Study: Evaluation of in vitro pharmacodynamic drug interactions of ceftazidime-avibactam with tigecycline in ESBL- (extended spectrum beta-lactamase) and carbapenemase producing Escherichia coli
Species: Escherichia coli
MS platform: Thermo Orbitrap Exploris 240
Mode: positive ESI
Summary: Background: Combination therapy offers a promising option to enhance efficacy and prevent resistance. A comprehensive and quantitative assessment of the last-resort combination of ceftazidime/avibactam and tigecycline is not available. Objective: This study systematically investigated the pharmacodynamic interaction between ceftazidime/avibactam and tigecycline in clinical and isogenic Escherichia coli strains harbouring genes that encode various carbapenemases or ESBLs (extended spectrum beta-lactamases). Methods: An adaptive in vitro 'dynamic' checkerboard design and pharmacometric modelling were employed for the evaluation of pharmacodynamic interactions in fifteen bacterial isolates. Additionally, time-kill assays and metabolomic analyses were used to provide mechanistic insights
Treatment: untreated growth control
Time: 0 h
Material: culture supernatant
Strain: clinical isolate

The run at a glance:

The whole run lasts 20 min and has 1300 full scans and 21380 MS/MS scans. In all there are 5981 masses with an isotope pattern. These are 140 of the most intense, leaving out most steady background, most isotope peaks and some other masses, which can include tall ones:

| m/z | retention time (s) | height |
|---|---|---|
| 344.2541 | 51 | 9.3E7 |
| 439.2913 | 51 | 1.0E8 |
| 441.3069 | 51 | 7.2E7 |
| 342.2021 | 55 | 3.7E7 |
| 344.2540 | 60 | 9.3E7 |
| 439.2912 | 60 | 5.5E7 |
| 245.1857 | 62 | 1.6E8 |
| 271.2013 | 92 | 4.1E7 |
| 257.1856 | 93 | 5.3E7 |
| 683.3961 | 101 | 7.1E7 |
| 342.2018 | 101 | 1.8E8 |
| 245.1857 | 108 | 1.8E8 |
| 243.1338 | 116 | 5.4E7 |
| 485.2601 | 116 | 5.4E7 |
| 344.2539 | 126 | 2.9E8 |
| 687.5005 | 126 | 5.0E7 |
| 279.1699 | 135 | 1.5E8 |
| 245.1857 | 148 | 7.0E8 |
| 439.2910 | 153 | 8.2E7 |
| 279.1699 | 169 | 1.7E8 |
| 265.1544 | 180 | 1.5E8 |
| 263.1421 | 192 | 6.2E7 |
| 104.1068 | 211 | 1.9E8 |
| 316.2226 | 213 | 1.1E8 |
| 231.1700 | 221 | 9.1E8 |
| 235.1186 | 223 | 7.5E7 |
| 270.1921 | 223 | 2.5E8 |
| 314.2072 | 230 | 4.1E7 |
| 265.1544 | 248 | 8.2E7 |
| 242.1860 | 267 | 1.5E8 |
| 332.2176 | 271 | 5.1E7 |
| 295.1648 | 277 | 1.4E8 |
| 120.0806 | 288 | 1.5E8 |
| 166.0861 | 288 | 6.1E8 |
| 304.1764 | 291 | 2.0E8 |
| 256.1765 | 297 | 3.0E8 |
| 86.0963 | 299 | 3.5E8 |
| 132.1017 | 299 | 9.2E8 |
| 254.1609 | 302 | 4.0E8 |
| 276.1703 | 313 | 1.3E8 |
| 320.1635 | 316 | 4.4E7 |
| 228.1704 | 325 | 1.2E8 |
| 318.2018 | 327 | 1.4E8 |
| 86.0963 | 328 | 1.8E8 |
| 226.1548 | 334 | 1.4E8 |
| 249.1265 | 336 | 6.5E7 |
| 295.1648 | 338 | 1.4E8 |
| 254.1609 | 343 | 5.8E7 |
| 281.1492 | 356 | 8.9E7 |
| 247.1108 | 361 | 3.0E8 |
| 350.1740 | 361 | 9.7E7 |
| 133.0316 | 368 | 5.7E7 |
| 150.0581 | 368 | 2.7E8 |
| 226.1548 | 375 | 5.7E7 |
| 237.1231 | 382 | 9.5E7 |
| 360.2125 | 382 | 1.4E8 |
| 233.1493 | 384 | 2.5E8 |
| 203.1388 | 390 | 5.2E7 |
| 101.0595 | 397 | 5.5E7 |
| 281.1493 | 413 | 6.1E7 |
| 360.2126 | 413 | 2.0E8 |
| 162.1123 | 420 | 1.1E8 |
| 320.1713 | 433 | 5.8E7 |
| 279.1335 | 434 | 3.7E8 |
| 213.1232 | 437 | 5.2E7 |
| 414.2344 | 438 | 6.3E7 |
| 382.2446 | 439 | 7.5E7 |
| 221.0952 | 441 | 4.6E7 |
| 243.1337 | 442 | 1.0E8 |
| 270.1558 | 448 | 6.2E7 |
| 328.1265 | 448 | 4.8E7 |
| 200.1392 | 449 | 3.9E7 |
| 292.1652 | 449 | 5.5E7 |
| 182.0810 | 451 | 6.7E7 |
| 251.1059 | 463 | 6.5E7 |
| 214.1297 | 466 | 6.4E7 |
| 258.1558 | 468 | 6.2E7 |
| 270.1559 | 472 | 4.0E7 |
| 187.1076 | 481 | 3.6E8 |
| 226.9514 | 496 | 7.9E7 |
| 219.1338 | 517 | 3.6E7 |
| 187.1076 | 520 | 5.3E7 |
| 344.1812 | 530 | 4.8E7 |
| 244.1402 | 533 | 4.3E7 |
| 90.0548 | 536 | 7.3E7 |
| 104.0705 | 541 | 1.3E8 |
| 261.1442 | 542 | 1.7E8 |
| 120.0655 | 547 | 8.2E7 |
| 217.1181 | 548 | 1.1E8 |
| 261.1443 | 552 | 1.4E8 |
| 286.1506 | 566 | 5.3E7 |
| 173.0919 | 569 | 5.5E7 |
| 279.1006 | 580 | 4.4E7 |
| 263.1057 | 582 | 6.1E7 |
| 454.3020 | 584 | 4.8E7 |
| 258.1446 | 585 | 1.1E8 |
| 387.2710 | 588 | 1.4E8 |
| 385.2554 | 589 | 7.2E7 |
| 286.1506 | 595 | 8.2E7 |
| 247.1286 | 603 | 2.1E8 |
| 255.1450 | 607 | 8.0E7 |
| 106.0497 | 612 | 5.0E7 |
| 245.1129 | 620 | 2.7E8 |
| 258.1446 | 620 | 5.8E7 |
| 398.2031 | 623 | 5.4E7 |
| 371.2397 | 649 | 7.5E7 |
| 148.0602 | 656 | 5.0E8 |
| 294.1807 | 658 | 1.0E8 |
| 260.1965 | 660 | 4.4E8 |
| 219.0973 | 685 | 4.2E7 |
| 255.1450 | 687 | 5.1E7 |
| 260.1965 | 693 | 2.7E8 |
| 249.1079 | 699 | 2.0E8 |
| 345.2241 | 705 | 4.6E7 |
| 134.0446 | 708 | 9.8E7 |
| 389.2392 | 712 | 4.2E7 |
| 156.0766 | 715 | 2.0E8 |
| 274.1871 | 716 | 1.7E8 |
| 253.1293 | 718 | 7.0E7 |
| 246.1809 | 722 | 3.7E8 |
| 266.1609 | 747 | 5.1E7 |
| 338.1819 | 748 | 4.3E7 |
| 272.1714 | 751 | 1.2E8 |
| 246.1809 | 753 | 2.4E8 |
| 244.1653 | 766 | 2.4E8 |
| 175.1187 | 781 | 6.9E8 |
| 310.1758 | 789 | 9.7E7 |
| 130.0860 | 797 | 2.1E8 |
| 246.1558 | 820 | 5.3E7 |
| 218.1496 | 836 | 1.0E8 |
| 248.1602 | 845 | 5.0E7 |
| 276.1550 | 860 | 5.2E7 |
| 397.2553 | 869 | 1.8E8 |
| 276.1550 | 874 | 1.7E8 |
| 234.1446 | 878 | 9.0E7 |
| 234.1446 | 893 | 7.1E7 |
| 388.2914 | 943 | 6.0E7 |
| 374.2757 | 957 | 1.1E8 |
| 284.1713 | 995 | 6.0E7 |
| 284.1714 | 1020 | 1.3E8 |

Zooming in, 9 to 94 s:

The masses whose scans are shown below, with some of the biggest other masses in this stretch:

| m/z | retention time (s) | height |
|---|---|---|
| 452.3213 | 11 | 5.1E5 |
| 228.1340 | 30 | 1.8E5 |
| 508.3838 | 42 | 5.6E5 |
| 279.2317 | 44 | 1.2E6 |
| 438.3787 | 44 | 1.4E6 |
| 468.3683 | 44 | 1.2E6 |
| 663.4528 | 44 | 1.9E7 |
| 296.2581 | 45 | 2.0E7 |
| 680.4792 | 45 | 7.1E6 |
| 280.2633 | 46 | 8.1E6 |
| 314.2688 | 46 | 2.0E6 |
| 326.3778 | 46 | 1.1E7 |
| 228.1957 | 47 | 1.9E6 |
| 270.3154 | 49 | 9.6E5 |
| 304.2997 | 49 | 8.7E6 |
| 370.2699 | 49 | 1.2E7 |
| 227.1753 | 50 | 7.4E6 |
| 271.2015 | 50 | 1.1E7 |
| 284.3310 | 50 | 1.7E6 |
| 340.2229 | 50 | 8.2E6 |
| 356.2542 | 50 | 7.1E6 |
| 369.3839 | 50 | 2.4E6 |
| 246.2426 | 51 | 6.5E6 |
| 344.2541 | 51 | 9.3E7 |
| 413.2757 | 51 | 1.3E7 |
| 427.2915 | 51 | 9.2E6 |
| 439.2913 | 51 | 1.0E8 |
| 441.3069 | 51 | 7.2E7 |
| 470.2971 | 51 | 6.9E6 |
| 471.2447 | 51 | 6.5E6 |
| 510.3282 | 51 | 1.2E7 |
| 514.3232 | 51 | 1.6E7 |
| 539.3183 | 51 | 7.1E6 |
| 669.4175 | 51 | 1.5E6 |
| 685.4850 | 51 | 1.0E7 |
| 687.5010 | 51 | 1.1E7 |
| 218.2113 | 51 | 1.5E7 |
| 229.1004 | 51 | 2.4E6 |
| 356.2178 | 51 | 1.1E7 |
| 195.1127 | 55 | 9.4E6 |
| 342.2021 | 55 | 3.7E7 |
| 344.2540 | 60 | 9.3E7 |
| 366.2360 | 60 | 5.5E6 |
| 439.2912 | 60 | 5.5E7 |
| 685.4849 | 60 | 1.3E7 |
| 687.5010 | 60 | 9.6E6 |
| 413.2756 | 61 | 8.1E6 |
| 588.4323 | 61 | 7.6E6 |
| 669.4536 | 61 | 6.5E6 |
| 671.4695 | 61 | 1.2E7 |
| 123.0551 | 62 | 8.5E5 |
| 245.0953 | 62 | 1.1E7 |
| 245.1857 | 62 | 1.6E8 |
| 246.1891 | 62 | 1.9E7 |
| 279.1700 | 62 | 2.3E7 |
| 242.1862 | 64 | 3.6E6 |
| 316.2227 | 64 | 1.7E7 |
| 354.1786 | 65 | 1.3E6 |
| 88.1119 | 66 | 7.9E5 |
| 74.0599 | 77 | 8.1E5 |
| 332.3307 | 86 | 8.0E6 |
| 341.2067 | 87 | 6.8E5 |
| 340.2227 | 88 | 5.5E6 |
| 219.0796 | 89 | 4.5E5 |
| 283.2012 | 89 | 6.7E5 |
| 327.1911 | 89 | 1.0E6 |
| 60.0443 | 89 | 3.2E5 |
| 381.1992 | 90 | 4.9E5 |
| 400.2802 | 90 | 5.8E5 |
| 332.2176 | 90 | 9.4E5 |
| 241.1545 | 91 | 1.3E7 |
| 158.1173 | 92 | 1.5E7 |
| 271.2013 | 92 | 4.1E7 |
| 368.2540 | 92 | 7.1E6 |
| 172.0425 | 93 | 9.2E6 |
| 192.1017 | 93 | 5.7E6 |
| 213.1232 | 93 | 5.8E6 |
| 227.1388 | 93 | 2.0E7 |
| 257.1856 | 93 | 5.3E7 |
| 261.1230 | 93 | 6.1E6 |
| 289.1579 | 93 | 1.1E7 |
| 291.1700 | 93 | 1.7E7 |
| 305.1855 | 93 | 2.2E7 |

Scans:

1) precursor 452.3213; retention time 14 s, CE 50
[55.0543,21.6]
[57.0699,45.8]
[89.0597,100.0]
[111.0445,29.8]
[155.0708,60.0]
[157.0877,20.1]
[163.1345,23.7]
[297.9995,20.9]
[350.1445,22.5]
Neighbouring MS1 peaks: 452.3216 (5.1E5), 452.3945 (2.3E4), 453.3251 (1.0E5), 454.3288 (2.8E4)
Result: The ion is C22H46NO8+.
Peak formulas, by exact mass: 163.1345 C11H17N+• | 157.0877 C11H11N+• | 155.0708 C8H11O3+ | 111.0445 C6H7O2+ | 89.0597 C4H9O2+ | 57.0699 C4H9+ | 55.0543 C4H7+

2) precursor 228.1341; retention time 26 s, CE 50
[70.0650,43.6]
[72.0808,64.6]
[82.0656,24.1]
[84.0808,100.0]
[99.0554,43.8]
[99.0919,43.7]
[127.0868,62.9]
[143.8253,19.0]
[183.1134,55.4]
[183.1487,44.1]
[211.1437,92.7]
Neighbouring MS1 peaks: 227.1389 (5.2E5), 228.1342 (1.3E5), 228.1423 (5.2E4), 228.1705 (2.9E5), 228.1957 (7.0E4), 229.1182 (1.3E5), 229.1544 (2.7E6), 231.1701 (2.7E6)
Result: The ion is C10H18N3O3+. Another ion of the same compound would help confirm this.
Peak formulas, by exact mass: 183.1134 C9H15N2O2+ | 127.0868 C6H11N2O+ | 99.0919 C5H11N2+ | 99.0554 C4H7N2O+ | 84.0808 C5H10N+ | 82.0656 C5H8N+ | 72.0808 C4H10N+ | 70.0650 C4H8N+

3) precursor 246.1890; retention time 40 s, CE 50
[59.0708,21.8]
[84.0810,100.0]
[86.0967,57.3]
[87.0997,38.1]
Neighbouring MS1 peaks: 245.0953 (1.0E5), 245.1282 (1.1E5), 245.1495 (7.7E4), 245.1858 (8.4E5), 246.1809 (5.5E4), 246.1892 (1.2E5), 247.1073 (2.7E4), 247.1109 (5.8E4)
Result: C12H25N2O3+; most likely C12H24N2O3 as [M+H]+. No structure assigned. Class: Carboxylic acids and derivatives. The selected precursor is its M+1 isotope peak.

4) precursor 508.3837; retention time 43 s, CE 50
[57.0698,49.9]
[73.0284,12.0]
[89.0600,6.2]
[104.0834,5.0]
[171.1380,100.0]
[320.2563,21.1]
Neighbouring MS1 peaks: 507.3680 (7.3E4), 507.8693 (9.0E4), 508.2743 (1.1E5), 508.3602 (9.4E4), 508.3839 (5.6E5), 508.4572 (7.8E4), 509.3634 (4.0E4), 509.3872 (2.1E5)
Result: C26H54NO8+; most likely C26H50O8 as [M+NH4]+. No structure assigned.
Possible structures for C26H50O8 [M+NH4]+ (probability): 46% CCCCC(CC)C(=O)OCCOCCOCCOCCOCCOC(=O)C(CC)CCCC | 3% CCCCCCCC(=O)OCCOCCOCCOCCOCCOC(=O)C(CC)CCCC | 51% something else
Peak formulas, by exact mass: 171.1380 C10H19O2+ | 89.0600 C4H9O2+ | 73.0284 C3H5O2+ | 57.0698 C4H9+

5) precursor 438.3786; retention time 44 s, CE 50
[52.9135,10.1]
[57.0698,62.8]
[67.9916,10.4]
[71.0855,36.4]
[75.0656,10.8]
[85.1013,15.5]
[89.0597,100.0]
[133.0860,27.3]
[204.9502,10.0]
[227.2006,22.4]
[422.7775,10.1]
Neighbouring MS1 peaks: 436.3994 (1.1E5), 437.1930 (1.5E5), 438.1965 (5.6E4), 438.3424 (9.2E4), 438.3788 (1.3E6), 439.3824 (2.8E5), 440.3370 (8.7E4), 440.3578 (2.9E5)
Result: C23H52NO6+; most likely C23H48O6 as [M+NH4]+. No structure assigned. Class: Organooxygen compounds.
Possible structures for C23H48O6 [M+NH4]+ (probability): 28% 2-[2-[2-[2-(2-tridecoxyethoxy)ethoxy]ethoxy]ethoxy]ethanol, CCCCCCCCCCCCCOCCOCCOCCOCCOCCO | 72% something else
Peak formulas, by exact mass: 227.2006 C14H27O2+ | 85.1013 C6H13+ | 71.0855 C5H11+ | 57.0698 C4H9+

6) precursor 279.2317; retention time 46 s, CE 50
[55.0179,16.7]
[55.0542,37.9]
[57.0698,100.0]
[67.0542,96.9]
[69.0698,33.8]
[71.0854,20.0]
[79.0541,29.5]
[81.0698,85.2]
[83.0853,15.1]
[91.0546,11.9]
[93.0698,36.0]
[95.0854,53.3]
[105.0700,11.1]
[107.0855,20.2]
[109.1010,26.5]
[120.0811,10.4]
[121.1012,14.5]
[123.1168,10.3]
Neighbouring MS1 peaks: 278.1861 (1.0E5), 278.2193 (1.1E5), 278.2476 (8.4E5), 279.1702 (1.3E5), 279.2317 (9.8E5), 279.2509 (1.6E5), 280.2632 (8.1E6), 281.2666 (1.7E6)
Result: Formula only (level 4): ion C18H31O2+; adduct uncertain.
Peak formulas, by exact mass: 123.1168 C9H15+ | 121.1012 C9H13+ | 109.1010 C8H13+ | 107.0855 C8H11+ | 105.0700 C8H9+ | 95.0854 C7H11+ | 93.0698 C7H9+ | 91.0546 C7H7+ | 83.0853 C6H11+ | 81.0698 C6H9+ | 79.0541 C6H7+ | 71.0854 C5H11+ | 69.0698 C5H9+ | 67.0542 C5H7+ | 57.0698 C4H9+ | 55.0542 C4H7+ | 55.0179 C3H3O+

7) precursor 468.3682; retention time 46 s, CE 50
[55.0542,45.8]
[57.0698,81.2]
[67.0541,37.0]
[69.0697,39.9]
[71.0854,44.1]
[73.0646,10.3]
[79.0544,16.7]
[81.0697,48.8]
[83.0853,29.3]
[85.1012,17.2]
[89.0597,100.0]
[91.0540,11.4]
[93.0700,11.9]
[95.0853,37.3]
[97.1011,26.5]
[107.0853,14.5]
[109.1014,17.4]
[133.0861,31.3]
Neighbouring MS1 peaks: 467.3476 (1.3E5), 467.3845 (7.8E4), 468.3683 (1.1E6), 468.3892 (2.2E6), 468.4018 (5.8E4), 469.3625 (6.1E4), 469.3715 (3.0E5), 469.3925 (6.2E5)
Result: The ion is C27H50NO5+.
Peak formulas, by exact mass: 109.1014 C8H13+ | 107.0853 C8H11+ | 97.1011 C7H13+ | 95.0853 C7H11+ | 93.0700 C7H9+ | 91.0540 C7H7+ | 85.1012 C6H13+ | 83.0853 C6H11+ | 81.0697 C6H9+ | 79.0544 C6H7+ | 73.0646 C4H9O+ | 71.0854 C5H11+ | 69.0697 C5H9+ | 67.0541 C5H7+ | 57.0698 C4H9+ | 55.0542 C4H7+

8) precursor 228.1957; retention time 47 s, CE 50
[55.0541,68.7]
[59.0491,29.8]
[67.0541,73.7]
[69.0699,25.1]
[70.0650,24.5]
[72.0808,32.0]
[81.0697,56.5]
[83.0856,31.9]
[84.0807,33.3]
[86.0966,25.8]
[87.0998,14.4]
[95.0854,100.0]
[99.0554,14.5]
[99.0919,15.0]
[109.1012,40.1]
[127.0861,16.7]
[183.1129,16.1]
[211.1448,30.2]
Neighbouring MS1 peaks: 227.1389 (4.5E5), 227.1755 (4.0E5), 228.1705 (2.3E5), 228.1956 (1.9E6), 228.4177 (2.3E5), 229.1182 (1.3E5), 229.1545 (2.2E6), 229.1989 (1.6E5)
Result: C13H26NO2+; most likely C13H25NO2 as [M+H]+. No structure assigned.
Possible structures for C13H25NO2 [M+H]+ (probability): 29% 13-aminotridec-8-enoic acid, NCCCCC=CCCCCCCC(=O)O | 4% 2-aminotridec-12-enoic acid, C=CCCCCCCCCCC(N)C(=O)O | 3% 12-oxotridecanamide, CC(=O)CCCCCCCCCCC(N)=O | 64% something else
Peak formulas, by exact mass: 109.1012 C8H13+ | 95.0854 C7H11+ | 86.0966 C5H12N+ | 84.0807 C5H10N+ | 83.0856 C6H11+ | 81.0697 C6H9+ | 72.0808 C4H10N+ | 70.0650 C4H8N+ | 69.0699 C5H9+ | 67.0541 C5H7+ | 59.0491 C3H7O+ | 55.0541 C4H7+

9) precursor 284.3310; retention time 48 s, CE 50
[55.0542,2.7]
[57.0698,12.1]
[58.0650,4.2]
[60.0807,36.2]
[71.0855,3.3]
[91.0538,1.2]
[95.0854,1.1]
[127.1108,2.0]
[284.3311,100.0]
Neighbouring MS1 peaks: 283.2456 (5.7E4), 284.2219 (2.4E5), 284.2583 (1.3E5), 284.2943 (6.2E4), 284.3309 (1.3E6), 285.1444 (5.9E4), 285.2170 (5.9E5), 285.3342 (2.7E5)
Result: C19H42N+; most likely C19H42N as [M]+. No structure assigned. Class: Organonitrogen compounds.
Possible structures for C19H42N [M]+ (probability): 17% cetrimonium, CCCCCCCCCCCCCCCC[N+](C)(C)C | 83% something else
Peak formulas, by exact mass: 284.3311 precursor | 71.0855 C5H11+ | 60.0807 C3H10N+ | 58.0650 C3H8N+ | 57.0698 C4H9+ | 55.0542 C4H7+

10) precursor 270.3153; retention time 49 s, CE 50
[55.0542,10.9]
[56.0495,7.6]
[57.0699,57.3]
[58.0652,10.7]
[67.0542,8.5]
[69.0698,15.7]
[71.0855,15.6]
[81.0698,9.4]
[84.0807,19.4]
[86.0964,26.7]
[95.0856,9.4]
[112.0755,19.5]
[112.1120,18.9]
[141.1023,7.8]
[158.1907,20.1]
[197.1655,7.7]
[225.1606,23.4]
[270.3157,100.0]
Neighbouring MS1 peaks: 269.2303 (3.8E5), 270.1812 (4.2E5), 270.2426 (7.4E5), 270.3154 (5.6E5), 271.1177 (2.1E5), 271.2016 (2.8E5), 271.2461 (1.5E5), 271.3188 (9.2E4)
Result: The ion is C18H40N+. Class: Organonitrogen compounds.
Peak formulas, by exact mass: 270.3157 precursor | 158.1907 C10H24N+ | 86.0964 C5H12N+ | 71.0855 C5H11+ | 69.0698 C5H9+ | 58.0652 C3H8N+ | 57.0699 C4H9+ | 55.0542 C4H7+

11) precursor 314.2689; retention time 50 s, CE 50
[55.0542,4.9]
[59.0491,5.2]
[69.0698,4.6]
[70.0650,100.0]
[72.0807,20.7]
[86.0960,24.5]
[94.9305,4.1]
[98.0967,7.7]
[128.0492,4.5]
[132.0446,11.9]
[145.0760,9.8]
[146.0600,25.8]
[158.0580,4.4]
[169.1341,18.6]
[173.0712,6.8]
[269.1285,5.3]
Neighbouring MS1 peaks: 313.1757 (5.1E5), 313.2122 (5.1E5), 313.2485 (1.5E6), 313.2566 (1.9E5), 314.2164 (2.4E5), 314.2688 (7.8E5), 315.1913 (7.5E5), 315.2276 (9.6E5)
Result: The ion is C18H36NO3+.
Peak formulas, by exact mass: 98.0967 C6H12N+ | 86.0960 C5H12N+ | 72.0807 C4H10N+ | 70.0650 C4H8N+ | 69.0698 C5H9+ | 59.0491 C3H7O+ | 55.0542 C4H7+

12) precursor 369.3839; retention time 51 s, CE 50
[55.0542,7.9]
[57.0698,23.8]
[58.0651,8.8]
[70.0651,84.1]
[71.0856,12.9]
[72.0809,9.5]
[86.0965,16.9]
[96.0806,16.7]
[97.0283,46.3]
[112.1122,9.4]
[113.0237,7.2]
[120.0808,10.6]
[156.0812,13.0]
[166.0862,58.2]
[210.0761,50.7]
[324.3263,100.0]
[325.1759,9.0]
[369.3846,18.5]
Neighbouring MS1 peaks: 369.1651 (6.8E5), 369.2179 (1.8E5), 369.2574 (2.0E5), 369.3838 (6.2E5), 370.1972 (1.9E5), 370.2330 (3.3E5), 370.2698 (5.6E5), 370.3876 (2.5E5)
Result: C23H49N2O+; most likely C23H48N2O as [M+H]+. No structure assigned. A better scan would help confirm this. The spectrum may be mixed.
Possible structures for C23H48N2O [M+H]+ (probability): 28% Stearamidopropyl dimethylamine, CCCCCCCCCCCCCCCCCC(=O)NCCCN(C)C | 14% N-[3-(dimethylamino)propyl]-16-methylheptadecanamide, CC(C)CCCCCCCCCCCCCCC(=O)NCCCN(C)C | 58% something else
Peak formulas, by exact mass: 369.3846 precursor | 324.3263 C21H42NO+ | 112.1122 C7H14N+ | 96.0806 C6H10N+ | 86.0965 C5H12N+ | 72.0809 C4H10N+ | 71.0856 C5H11+ | 70.0651 C4H8N+ | 58.0651 C3H8N+ | 57.0698 C4H9+ | 55.0542 C4H7+

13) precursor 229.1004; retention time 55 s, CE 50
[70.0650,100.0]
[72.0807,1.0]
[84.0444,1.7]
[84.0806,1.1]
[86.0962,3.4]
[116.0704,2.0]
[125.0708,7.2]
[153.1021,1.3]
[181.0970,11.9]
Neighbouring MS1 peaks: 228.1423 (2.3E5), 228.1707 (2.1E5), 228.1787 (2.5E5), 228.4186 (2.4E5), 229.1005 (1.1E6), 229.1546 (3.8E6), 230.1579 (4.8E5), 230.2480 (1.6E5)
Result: C10H17N2O2S+; most likely C10H16N2O2S as [M+H]+. No structure assigned. Class: Carboxylic acids and derivatives.
Possible structures for C10H16N2O2S [M+H]+ (probability): 49% cyclo(methionylpropyl), CSCCC1NC(=O)C2CCCN2C1=O | 51% something else
Peak formulas, by exact mass: 181.0970 C9H13N2O2+ | 125.0708 C6H9N2O+ | 70.0650 C4H8N+

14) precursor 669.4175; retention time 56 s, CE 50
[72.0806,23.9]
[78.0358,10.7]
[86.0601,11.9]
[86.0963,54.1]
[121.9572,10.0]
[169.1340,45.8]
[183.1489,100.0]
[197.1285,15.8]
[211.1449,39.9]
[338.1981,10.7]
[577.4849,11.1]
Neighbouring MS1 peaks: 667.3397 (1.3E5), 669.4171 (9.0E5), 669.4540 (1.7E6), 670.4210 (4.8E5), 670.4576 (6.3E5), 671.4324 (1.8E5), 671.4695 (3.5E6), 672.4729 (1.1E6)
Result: C32H57N6O9+; most likely C32H56N6O9 as [M+H]+. No structure assigned.
Peak formulas, by exact mass: 338.1981 C19H24N5O+ | 197.1285 C10H17N2O2+ | 183.1489 C10H19N2O+ | 169.1340 C9H17N2O+ | 86.0963 C5H12N+ | 86.0601 C4H8NO+ | 72.0806 C4H10N+

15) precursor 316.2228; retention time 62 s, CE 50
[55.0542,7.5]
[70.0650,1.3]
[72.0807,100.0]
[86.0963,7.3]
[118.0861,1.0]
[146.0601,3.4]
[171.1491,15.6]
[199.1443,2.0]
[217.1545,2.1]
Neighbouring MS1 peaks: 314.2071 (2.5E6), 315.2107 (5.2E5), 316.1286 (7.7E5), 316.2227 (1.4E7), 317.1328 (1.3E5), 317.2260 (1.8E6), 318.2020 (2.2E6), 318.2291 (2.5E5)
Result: Likely CC(C)C(N)C(=O)NC(C(=O)NC(C(=O)O)C(C)C)C(C)C or a close isomer (C15H29N3O4, [M+H]+).
Peak formulas, by exact mass: 171.1491 C9H19N2O+ | 86.0963 C5H12N+ | 72.0807 C4H10N+ | 55.0542 C4H7+

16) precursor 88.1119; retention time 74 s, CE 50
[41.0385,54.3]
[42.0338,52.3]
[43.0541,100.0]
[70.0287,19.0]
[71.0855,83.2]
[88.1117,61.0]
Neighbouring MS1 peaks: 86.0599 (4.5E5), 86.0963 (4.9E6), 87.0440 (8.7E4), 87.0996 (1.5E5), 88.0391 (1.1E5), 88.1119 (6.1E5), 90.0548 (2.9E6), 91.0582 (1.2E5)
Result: The ion is C5H14N+.
Peak formulas, by exact mass: 88.1117 precursor | 71.0855 C5H11+ | 43.0541 C3H7+ | 41.0385 C3H5+

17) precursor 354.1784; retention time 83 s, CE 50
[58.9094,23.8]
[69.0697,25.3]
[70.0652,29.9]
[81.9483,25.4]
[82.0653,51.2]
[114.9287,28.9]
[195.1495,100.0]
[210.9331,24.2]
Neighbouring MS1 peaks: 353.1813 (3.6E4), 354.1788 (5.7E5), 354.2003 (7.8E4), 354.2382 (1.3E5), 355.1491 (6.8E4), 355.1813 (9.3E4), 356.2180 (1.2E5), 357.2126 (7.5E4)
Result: This mass peaks at the same time as that of scan 15, and together they fit one molecule, C15H29N3O4, as [M+H]+ there and [M+K]+ here. That would make the ion C15H29KN3O4+.
Peak formulas, by exact mass: 195.1495 C11H19N2O+ | 82.0653 C5H8N+ | 70.0652 C4H8N+ | 69.0697 C5H9+

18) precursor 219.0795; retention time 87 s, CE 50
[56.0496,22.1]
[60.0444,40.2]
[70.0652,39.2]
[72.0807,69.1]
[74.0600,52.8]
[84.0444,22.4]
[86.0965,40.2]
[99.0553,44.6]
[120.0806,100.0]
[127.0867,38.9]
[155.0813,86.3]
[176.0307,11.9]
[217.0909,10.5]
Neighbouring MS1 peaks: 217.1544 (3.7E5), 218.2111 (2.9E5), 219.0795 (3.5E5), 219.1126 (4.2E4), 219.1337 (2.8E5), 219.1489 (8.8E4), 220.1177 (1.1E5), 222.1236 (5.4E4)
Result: Best ion formula, uncertain: C8H15N2O3S+. The spectrum may be mixed.
Peak formulas, by exact mass: 155.0813 C7H11N2O2+ | 127.0867 C6H11N2O+ | 120.0806 C8H10N+ | 99.0553 C4H7N2O+ | 86.0965 C5H12N+ | 84.0444 C4H6NO+ | 74.0600 C3H8NO+ | 72.0807 C4H10N+ | 70.0652 C4H8N+ | 60.0444 C2H6NO+ | 56.0496 C3H6N+

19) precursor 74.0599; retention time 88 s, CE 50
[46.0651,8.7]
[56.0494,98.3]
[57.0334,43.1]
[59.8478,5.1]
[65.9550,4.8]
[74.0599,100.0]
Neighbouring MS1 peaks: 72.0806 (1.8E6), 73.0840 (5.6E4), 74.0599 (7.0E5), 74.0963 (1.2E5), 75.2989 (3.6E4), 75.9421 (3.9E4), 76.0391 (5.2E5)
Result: C3H8NO+; most likely C3H7NO as [M+H]+. No structure assigned.
Possible structures for C3H7NO [M+H]+ (probability): 39% Aminoacetone, CC(=O)CN | 9% Propanamide, CCC(N)=O | 3% 2-aminoprop-2-en-1-ol, C=C(N)CO | 49% something else
Peak formulas, by exact mass: 74.0599 precursor | 57.0334 C3H5O+ | 56.0494 C3H6N+ | 46.0651 C2H8N+

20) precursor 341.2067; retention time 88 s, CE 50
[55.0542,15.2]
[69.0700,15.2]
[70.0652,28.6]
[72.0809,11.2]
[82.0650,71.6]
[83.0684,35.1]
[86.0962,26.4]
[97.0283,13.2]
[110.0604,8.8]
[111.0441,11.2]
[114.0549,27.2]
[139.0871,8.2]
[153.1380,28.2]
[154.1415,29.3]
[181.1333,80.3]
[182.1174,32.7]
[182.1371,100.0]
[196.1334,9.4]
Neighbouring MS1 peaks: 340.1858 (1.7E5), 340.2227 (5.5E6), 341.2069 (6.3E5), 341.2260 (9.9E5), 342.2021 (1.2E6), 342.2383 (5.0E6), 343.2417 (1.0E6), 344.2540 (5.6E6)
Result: Best ion formula, uncertain: C17H29N2O5+. Another ion of the same compound would help confirm this. The spectrum may be mixed.
Peak formulas, by exact mass: 196.1334 C11H18NO2+ | 182.1174 C10H16NO2+ | 181.1333 C10H17N2O+ | 153.1380 C9H17N2+ | 139.0871 C7H11N2O+ | 114.0549 C5H8NO2+ | 111.0441 C6H7O2+ | 110.0604 C6H8NO+ | 97.0283 C5H5O2+ | 86.0962 C5H12N+ | 82.0650 C5H8N+ | 72.0809 C4H10N+ | 70.0652 C4H8N+ | 69.0700 C5H9+ | 55.0542 C4H7+

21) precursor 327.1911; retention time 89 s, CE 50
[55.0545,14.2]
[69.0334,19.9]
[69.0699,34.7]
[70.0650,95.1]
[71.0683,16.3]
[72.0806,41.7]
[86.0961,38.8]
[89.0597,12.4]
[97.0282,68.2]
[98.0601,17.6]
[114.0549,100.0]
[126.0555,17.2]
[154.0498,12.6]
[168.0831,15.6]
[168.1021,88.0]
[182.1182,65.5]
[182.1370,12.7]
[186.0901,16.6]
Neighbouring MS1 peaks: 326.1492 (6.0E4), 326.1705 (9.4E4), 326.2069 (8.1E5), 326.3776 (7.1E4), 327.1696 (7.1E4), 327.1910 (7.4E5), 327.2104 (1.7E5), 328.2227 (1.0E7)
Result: Best ion formula, uncertain: C16H27N2O5+.
Peak formulas, by exact mass: 182.1182 C10H16NO2+ | 168.1021 C9H14NO2+ | 154.0498 C7H8NO3+ | 126.0555 C6H8NO2+ | 114.0549 C5H8NO2+ | 98.0601 C5H8NO+ | 97.0282 C5H5O2+ | 89.0597 C4H9O2+ | 86.0961 C5H12N+ | 72.0806 C4H10N+ | 70.0650 C4H8N+ | 69.0699 C5H9+ | 69.0334 C4H5O+ | 55.0545 C4H7+

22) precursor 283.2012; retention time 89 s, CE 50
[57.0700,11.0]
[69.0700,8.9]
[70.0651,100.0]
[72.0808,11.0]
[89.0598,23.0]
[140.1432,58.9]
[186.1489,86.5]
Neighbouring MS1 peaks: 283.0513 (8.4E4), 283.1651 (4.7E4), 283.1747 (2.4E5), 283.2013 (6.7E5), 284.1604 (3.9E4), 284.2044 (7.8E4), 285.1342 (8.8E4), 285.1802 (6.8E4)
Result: C15H27N2O3+; most likely C15H26N2O3 as [M+H]+. No structure assigned. Class: Carboxylic acids and derivatives.
Peak formulas, by exact mass: 186.1489 C10H20NO2+ | 140.1432 C9H18N+ | 72.0808 C4H10N+ | 70.0651 C4H8N+ | 69.0700 C5H9+ | 57.0700 C4H9+

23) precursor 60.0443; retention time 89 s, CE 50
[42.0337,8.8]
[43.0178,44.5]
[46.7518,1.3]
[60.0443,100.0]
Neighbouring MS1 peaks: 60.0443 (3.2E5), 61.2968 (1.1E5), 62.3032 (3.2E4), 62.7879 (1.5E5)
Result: Likely Acetamide, CC(N)=O (C2H5NO, [M+H]+). Class: Carboximidic acids and derivatives.
Possible structures for C2H5NO [M+H]+ (probability): 81% Acetamide, CC(N)=O | 19% something else
Peak formulas, by exact mass: 60.0443 precursor | 43.0178 C2H3O+ | 42.0337 C2H4N+

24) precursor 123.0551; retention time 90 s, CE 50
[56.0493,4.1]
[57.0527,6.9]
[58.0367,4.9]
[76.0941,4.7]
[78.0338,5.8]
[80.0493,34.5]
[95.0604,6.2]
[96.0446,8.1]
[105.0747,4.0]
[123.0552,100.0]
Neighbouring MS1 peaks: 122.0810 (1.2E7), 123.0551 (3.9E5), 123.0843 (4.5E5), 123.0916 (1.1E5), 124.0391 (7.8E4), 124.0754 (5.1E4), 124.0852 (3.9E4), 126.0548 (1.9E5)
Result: Likely Nicotinamide, NC(=O)c1cccnc1 (C6H6N2O, [M+H]+). Class: Pyridines and derivatives. The spectrum may be mixed.
Possible structures for C6H6N2O [M+H]+ (probability): 86% Nicotinamide, NC(=O)c1cccnc1 | 3% Isonicotinamide, NC(=O)c1ccncc1 | 11% something else
Peak formulas, by exact mass: 123.0552 precursor | 96.0446 C5H6NO+ | 95.0604 C5H7N2+ | 80.0493 C5H6N+ | 78.0338 C5H4N+ | 56.0493 C3H6N+

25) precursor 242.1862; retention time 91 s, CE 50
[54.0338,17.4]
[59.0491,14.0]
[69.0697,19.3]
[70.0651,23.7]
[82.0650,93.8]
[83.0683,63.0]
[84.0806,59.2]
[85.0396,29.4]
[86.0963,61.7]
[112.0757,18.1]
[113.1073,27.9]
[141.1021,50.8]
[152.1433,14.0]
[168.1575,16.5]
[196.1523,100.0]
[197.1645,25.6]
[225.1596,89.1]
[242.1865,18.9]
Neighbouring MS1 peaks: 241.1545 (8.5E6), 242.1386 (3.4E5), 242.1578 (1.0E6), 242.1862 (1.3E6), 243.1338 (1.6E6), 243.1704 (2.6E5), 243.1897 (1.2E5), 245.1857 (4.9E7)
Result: Best ion formula, uncertain: C12H24N3O2+. The spectrum may be mixed.
Possible structures for C12H23N3O2 [M+H]+ (probability): 18% 3-(4-aminobutyl)-6-(2-methylpropyl)piperazine-2,5-dione, CC(C)CC1NC(=O)C(CCCCN)NC1=O | 3% 3-(4-aminobutyl)-6-[(2S)-butan-2-yl]piperazine-2,5-dione, CCC(C)C1NC(=O)C(CCCCN)NC1=O (in silico) | 79% something else
Peak formulas, by exact mass: 242.1865 precursor | 225.1596 C12H21N2O2+ | 197.1645 C11H21N2O+ | 152.1433 C10H18N+ | 141.1021 C7H13N2O+ | 113.1073 C6H13N2+ | 112.0757 C6H10NO+ | 86.0963 C5H12N+ | 85.0396 C3H5N2O+ | 84.0806 C5H10N+ | 82.0650 C5H8N+ | 70.0651 C4H8N+ | 69.0697 C5H9+ | 59.0491 C3H7O+ | 54.0338 C3H4N+

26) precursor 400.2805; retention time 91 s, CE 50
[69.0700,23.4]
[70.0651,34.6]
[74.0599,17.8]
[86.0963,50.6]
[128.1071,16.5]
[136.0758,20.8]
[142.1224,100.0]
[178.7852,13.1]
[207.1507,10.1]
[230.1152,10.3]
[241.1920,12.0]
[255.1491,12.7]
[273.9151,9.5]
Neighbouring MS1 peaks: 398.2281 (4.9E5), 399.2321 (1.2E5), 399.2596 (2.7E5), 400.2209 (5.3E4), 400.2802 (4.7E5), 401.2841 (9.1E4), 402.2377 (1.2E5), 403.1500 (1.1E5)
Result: Candidate ion formulas, none certain: C20H38N3O5+ 0.61. The first would be C20H37N3O5 as [M+H]+. Assuming C20H38N3O5+: fragments: 142.1224 C8H16NO+, 136.0758 C8H10NO+, 128.1071 C7H14NO+, 86.0963 C5H12N+, 74.0599 C3H8NO+, 70.0651 C4H8N+, 69.0700 C5H9+.

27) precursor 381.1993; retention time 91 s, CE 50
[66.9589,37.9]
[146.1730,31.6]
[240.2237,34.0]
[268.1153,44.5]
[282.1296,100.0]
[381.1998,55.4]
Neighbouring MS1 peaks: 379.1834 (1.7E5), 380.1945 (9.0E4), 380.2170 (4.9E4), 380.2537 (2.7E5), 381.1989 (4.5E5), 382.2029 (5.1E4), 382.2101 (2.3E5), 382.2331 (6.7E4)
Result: The ion is C17H30N2NaO6+. A better scan would help confirm this.

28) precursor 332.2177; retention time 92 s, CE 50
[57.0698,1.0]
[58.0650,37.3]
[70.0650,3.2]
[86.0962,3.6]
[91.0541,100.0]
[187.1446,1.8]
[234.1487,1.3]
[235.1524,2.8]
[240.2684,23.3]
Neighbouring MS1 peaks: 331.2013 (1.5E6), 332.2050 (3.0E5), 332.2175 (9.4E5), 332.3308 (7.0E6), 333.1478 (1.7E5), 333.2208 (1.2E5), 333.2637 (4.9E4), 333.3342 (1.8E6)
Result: Best ion formula, uncertain: C15H30N3O5+. Another ion of the same compound would help confirm this. The spectrum may be mixed.
Peak formulas, by exact mass: 91.0541 C7H7+ | 58.0650 C3H8N+

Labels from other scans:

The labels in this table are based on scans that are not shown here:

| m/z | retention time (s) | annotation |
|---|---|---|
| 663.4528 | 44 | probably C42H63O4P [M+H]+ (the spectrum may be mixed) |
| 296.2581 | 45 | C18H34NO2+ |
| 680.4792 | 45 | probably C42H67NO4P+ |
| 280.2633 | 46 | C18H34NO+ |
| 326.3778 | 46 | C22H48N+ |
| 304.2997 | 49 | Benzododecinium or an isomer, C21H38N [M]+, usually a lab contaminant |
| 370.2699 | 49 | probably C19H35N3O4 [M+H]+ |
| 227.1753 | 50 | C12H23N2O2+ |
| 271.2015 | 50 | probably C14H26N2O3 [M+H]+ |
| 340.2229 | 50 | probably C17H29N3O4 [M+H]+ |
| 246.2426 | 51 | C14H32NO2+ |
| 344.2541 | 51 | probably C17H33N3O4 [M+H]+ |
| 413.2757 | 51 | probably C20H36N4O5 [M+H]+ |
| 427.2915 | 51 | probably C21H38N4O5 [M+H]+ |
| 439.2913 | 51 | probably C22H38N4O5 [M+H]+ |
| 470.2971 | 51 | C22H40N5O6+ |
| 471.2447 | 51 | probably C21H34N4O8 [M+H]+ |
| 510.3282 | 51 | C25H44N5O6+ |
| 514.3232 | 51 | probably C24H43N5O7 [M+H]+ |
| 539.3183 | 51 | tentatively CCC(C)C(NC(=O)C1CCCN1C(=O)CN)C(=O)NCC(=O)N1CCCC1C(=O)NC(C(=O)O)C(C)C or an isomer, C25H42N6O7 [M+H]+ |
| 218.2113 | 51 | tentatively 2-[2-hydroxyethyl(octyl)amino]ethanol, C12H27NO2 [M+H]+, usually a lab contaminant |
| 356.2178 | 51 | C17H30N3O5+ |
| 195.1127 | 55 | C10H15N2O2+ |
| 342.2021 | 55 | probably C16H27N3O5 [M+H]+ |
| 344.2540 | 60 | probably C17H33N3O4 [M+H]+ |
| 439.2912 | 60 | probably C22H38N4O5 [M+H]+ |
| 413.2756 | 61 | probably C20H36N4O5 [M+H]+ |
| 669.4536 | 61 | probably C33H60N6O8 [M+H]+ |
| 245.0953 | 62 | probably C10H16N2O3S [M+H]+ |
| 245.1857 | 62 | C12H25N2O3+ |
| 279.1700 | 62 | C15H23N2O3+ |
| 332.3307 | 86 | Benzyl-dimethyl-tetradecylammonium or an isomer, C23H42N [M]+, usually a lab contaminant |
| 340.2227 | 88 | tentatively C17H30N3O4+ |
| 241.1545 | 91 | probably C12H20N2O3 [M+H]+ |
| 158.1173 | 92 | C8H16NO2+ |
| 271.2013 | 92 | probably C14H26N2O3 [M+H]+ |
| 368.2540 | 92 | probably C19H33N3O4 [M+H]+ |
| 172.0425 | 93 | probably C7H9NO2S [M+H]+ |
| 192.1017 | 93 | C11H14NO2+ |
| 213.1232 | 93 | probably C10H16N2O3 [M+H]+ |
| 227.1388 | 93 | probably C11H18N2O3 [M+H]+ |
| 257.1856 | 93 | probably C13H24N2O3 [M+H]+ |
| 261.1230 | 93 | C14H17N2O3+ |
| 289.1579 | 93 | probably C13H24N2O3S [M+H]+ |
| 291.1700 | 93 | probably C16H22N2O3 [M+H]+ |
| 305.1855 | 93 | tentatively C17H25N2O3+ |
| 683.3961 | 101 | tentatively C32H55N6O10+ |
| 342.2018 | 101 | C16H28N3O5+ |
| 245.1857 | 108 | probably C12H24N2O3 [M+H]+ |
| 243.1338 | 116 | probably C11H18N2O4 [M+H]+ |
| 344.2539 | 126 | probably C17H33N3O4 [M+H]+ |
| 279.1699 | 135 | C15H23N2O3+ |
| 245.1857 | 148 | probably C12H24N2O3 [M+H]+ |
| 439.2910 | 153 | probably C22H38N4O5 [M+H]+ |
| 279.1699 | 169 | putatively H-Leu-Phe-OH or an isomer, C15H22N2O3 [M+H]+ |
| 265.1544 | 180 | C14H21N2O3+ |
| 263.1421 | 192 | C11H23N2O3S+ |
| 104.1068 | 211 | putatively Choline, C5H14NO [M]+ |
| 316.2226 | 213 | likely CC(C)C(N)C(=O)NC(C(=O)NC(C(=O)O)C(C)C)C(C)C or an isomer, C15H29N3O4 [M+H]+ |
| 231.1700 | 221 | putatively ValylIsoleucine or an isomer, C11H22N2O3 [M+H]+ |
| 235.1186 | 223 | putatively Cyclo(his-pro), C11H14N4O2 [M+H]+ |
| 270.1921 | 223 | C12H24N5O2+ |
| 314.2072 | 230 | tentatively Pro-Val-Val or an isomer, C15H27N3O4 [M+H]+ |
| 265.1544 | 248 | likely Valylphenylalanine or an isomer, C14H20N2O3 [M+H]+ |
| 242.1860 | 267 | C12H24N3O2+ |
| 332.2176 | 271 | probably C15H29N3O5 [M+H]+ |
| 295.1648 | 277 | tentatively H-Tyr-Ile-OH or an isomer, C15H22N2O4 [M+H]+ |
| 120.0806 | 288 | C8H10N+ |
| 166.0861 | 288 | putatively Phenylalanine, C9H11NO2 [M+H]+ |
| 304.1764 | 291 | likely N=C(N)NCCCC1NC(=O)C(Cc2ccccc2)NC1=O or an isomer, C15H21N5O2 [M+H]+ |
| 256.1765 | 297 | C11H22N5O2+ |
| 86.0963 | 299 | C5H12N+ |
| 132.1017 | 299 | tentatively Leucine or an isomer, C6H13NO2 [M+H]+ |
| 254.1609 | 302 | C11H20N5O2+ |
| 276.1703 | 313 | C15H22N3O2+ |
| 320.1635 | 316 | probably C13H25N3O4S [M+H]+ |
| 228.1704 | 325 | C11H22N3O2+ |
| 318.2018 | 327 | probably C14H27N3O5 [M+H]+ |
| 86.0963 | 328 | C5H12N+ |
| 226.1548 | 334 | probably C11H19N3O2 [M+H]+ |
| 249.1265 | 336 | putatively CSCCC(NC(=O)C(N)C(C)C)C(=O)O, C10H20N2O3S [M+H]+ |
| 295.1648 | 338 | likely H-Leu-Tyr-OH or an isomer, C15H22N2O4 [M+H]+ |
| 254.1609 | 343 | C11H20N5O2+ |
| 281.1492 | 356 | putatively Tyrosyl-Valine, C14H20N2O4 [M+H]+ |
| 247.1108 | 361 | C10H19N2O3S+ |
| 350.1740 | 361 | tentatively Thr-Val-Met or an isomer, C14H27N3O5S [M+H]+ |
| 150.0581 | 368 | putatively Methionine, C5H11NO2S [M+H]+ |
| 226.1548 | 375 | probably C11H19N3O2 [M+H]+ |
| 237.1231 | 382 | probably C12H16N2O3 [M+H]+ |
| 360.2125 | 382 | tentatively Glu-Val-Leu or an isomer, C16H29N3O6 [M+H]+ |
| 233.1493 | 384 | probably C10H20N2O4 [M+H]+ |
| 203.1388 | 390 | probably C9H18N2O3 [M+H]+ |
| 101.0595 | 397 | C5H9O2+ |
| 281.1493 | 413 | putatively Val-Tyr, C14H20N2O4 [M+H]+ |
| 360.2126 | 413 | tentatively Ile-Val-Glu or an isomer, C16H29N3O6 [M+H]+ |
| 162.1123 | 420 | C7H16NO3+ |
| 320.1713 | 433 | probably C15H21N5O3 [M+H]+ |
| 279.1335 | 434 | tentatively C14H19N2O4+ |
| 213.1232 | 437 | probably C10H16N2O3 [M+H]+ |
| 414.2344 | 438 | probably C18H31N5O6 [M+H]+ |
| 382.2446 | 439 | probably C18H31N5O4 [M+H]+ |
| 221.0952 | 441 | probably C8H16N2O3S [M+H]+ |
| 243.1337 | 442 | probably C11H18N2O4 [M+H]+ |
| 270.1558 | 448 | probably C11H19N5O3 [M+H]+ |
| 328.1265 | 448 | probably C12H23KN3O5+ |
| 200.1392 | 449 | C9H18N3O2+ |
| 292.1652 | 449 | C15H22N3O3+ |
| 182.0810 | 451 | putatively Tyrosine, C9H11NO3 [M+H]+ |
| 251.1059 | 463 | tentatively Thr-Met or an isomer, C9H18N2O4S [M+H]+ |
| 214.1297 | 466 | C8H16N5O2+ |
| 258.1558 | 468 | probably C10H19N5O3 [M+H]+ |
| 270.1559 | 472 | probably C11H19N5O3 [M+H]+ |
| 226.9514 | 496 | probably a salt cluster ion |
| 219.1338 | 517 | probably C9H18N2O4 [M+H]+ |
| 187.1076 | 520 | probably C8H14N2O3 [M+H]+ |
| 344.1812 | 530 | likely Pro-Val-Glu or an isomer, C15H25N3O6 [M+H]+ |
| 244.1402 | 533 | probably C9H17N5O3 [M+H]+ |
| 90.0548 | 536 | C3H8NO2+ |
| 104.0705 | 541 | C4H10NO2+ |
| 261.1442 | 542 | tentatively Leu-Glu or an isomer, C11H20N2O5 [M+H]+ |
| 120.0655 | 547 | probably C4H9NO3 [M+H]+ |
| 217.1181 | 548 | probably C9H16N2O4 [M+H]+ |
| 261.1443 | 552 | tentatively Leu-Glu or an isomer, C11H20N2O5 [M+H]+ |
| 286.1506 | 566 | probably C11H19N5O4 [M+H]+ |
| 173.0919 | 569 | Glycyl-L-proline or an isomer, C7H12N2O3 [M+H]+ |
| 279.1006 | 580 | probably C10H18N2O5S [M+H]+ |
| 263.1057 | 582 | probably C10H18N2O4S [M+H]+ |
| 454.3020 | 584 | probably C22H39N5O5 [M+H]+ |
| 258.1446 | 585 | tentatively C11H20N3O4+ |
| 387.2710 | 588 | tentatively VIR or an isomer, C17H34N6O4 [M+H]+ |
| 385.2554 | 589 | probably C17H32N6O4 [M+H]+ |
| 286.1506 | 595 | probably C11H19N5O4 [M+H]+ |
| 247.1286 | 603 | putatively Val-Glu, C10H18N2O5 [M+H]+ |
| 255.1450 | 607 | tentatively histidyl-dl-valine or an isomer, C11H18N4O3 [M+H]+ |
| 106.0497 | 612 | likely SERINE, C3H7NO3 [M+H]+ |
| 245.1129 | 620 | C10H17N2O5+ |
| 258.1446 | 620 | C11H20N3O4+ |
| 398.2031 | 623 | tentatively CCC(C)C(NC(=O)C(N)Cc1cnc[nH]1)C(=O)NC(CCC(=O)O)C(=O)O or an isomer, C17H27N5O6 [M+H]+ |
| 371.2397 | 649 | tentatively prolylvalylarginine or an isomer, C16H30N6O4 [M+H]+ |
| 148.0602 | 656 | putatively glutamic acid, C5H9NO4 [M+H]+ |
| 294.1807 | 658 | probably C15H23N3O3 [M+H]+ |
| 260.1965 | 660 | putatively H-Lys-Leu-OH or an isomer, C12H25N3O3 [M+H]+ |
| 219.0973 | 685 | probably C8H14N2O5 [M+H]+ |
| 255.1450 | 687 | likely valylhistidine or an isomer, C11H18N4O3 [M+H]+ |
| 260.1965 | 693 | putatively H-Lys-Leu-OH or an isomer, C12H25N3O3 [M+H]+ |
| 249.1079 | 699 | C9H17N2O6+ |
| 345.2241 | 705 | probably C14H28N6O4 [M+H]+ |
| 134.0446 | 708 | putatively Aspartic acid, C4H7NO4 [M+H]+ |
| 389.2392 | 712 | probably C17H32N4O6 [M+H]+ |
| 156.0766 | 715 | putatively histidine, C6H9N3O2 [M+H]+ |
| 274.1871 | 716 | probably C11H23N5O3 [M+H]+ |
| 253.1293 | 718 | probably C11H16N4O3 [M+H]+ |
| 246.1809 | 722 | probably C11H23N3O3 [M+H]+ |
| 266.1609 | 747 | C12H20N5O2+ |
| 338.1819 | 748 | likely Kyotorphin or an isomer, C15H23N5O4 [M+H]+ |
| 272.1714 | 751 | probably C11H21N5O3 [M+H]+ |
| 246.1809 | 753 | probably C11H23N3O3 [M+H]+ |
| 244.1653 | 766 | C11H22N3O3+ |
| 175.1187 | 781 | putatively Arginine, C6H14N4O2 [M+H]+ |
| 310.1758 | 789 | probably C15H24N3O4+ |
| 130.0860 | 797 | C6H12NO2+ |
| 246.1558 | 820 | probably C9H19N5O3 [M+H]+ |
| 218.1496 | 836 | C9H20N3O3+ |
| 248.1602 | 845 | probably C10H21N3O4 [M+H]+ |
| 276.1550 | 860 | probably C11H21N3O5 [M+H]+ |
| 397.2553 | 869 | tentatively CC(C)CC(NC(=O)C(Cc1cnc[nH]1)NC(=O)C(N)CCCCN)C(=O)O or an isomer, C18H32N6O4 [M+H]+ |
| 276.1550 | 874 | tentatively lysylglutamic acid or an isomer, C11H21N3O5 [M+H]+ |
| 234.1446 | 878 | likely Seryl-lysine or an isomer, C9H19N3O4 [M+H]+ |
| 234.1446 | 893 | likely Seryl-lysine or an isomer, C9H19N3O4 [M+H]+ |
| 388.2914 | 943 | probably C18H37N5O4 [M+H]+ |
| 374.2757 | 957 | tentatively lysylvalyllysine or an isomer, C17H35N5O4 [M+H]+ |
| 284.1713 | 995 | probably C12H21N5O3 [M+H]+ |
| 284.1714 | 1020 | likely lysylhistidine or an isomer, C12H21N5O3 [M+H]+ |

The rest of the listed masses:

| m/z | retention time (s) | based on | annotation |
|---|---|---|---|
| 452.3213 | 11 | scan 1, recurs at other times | C22H46NO8+ (perhaps background, or a peak's tail) |
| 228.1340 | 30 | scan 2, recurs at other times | probably C10H18N3O3+ (perhaps background, or a peak's tail) |
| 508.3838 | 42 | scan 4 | probably C26H50O8 [M+NH4]+ |
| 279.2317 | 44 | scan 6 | C18H31O2+ |
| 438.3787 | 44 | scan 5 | probably C23H48O6 [M+NH4]+ |
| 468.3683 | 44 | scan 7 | C27H50NO5+ |
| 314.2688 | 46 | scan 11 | C18H36NO3+ |
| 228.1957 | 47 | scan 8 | probably C13H25NO2 [M+H]+ |
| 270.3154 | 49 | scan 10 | C18H40N+ |
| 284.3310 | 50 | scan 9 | probably C19H42N [M]+ |
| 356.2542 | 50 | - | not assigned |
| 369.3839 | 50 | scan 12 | probably C23H48N2O [M+H]+ (the spectrum may be mixed) |
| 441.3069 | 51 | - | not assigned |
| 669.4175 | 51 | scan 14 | probably C32H56N6O9 [M+H]+ |
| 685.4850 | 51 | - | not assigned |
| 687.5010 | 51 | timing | probably [2M+H]+ of the molecule that gives 344.2541 (C17H33N3O4) |
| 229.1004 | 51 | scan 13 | probably C10H16N2O2S [M+H]+ |
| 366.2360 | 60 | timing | probably [M+Na]+ of the molecule that gives 344.2540 (C17H33N3O4) |
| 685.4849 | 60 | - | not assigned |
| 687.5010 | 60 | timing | probably [2M+H]+ of the molecule that gives 344.2540 (C17H33N3O4) |
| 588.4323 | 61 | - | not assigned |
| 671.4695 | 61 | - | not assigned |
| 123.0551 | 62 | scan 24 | likely Nicotinamide, C6H6N2O [M+H]+ (the spectrum may be mixed) |
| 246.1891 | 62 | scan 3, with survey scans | probably an isotope peak of 245.1857 |
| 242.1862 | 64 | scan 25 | tentatively C12H24N3O2+ (the spectrum may be mixed) |
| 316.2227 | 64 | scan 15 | likely CC(C)C(N)C(=O)NC(C(=O)NC(C(=O)O)C(C)C)C(C)C or an isomer, C15H29N3O4 [M+H]+ |
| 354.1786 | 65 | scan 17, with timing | probably [M+K]+ of the molecule that gives 316.2227 (likely CC(C)C(N)C(=O)NC(C(=O)NC(C(=O)O)C(C)C)C(C)C or an isomer) |
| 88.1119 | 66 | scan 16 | C5H14N+ |
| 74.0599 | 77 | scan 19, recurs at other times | probably C3H7NO [M+H]+ (perhaps background, or a peak's tail) |
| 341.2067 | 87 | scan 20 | tentatively C17H29N2O5+ (the spectrum may be mixed) |
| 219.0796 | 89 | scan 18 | tentatively C8H15N2O3S+ (the spectrum may be mixed) |
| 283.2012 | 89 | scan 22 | probably C15H26N2O3 [M+H]+ |
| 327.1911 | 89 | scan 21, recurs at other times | tentatively C16H27N2O5+ (perhaps background, or a peak's tail) |
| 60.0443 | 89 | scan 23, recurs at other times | likely Acetamide, C2H5NO [M+H]+ (perhaps background, or a peak's tail) |
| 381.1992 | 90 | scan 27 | probably C17H30N2NaO6+ |
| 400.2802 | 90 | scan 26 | not assigned |
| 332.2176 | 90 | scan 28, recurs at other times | tentatively C15H30N3O5+ (the spectrum may be mixed) (perhaps background, or a peak's tail) |
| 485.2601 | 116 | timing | probably [2M+H]+ of the molecule that gives 243.1338 (C11H18N2O4) |
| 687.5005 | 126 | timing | probably [2M+H]+ of the molecule that gives 344.2539 (C17H33N3O4) |
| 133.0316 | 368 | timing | probably [M+H-NH3]+ of the molecule that gives 150.0581 (putatively Methionine) |
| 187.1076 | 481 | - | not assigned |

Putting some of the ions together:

- At 51 s, 2 masses probably come from one molecule, C17H33N3O4: 344.2541 [M+H]+ and 687.5010 [2M+H]+.
- At 60 s, 3 masses probably come from one molecule, C17H33N3O4: 344.2540 [M+H]+, 366.2360 [M+Na]+ and 687.5010 [2M+H]+.
- At 64 s, 2 masses probably come from one molecule, likely CC(C)C(N)C(=O)NC(C(=O)NC(C(=O)O)C(C)C)C(C)C or an isomer (C15H29N3O4): 316.2227 [M+H]+ and 354.1786 [M+K]+.
- At 116 s, 2 masses probably come from one molecule, C11H18N2O4: 243.1338 [M+H]+ and 485.2601 [2M+H]+.
- At 126 s, 2 masses probably come from one molecule, C17H33N3O4: 344.2539 [M+H]+ and 687.5005 [2M+H]+.
- At 368 s, 2 masses probably come from one molecule, putatively Methionine (C5H11NO2S): 150.0581 [M+H]+ and 133.0316 [M+H-NH3]+.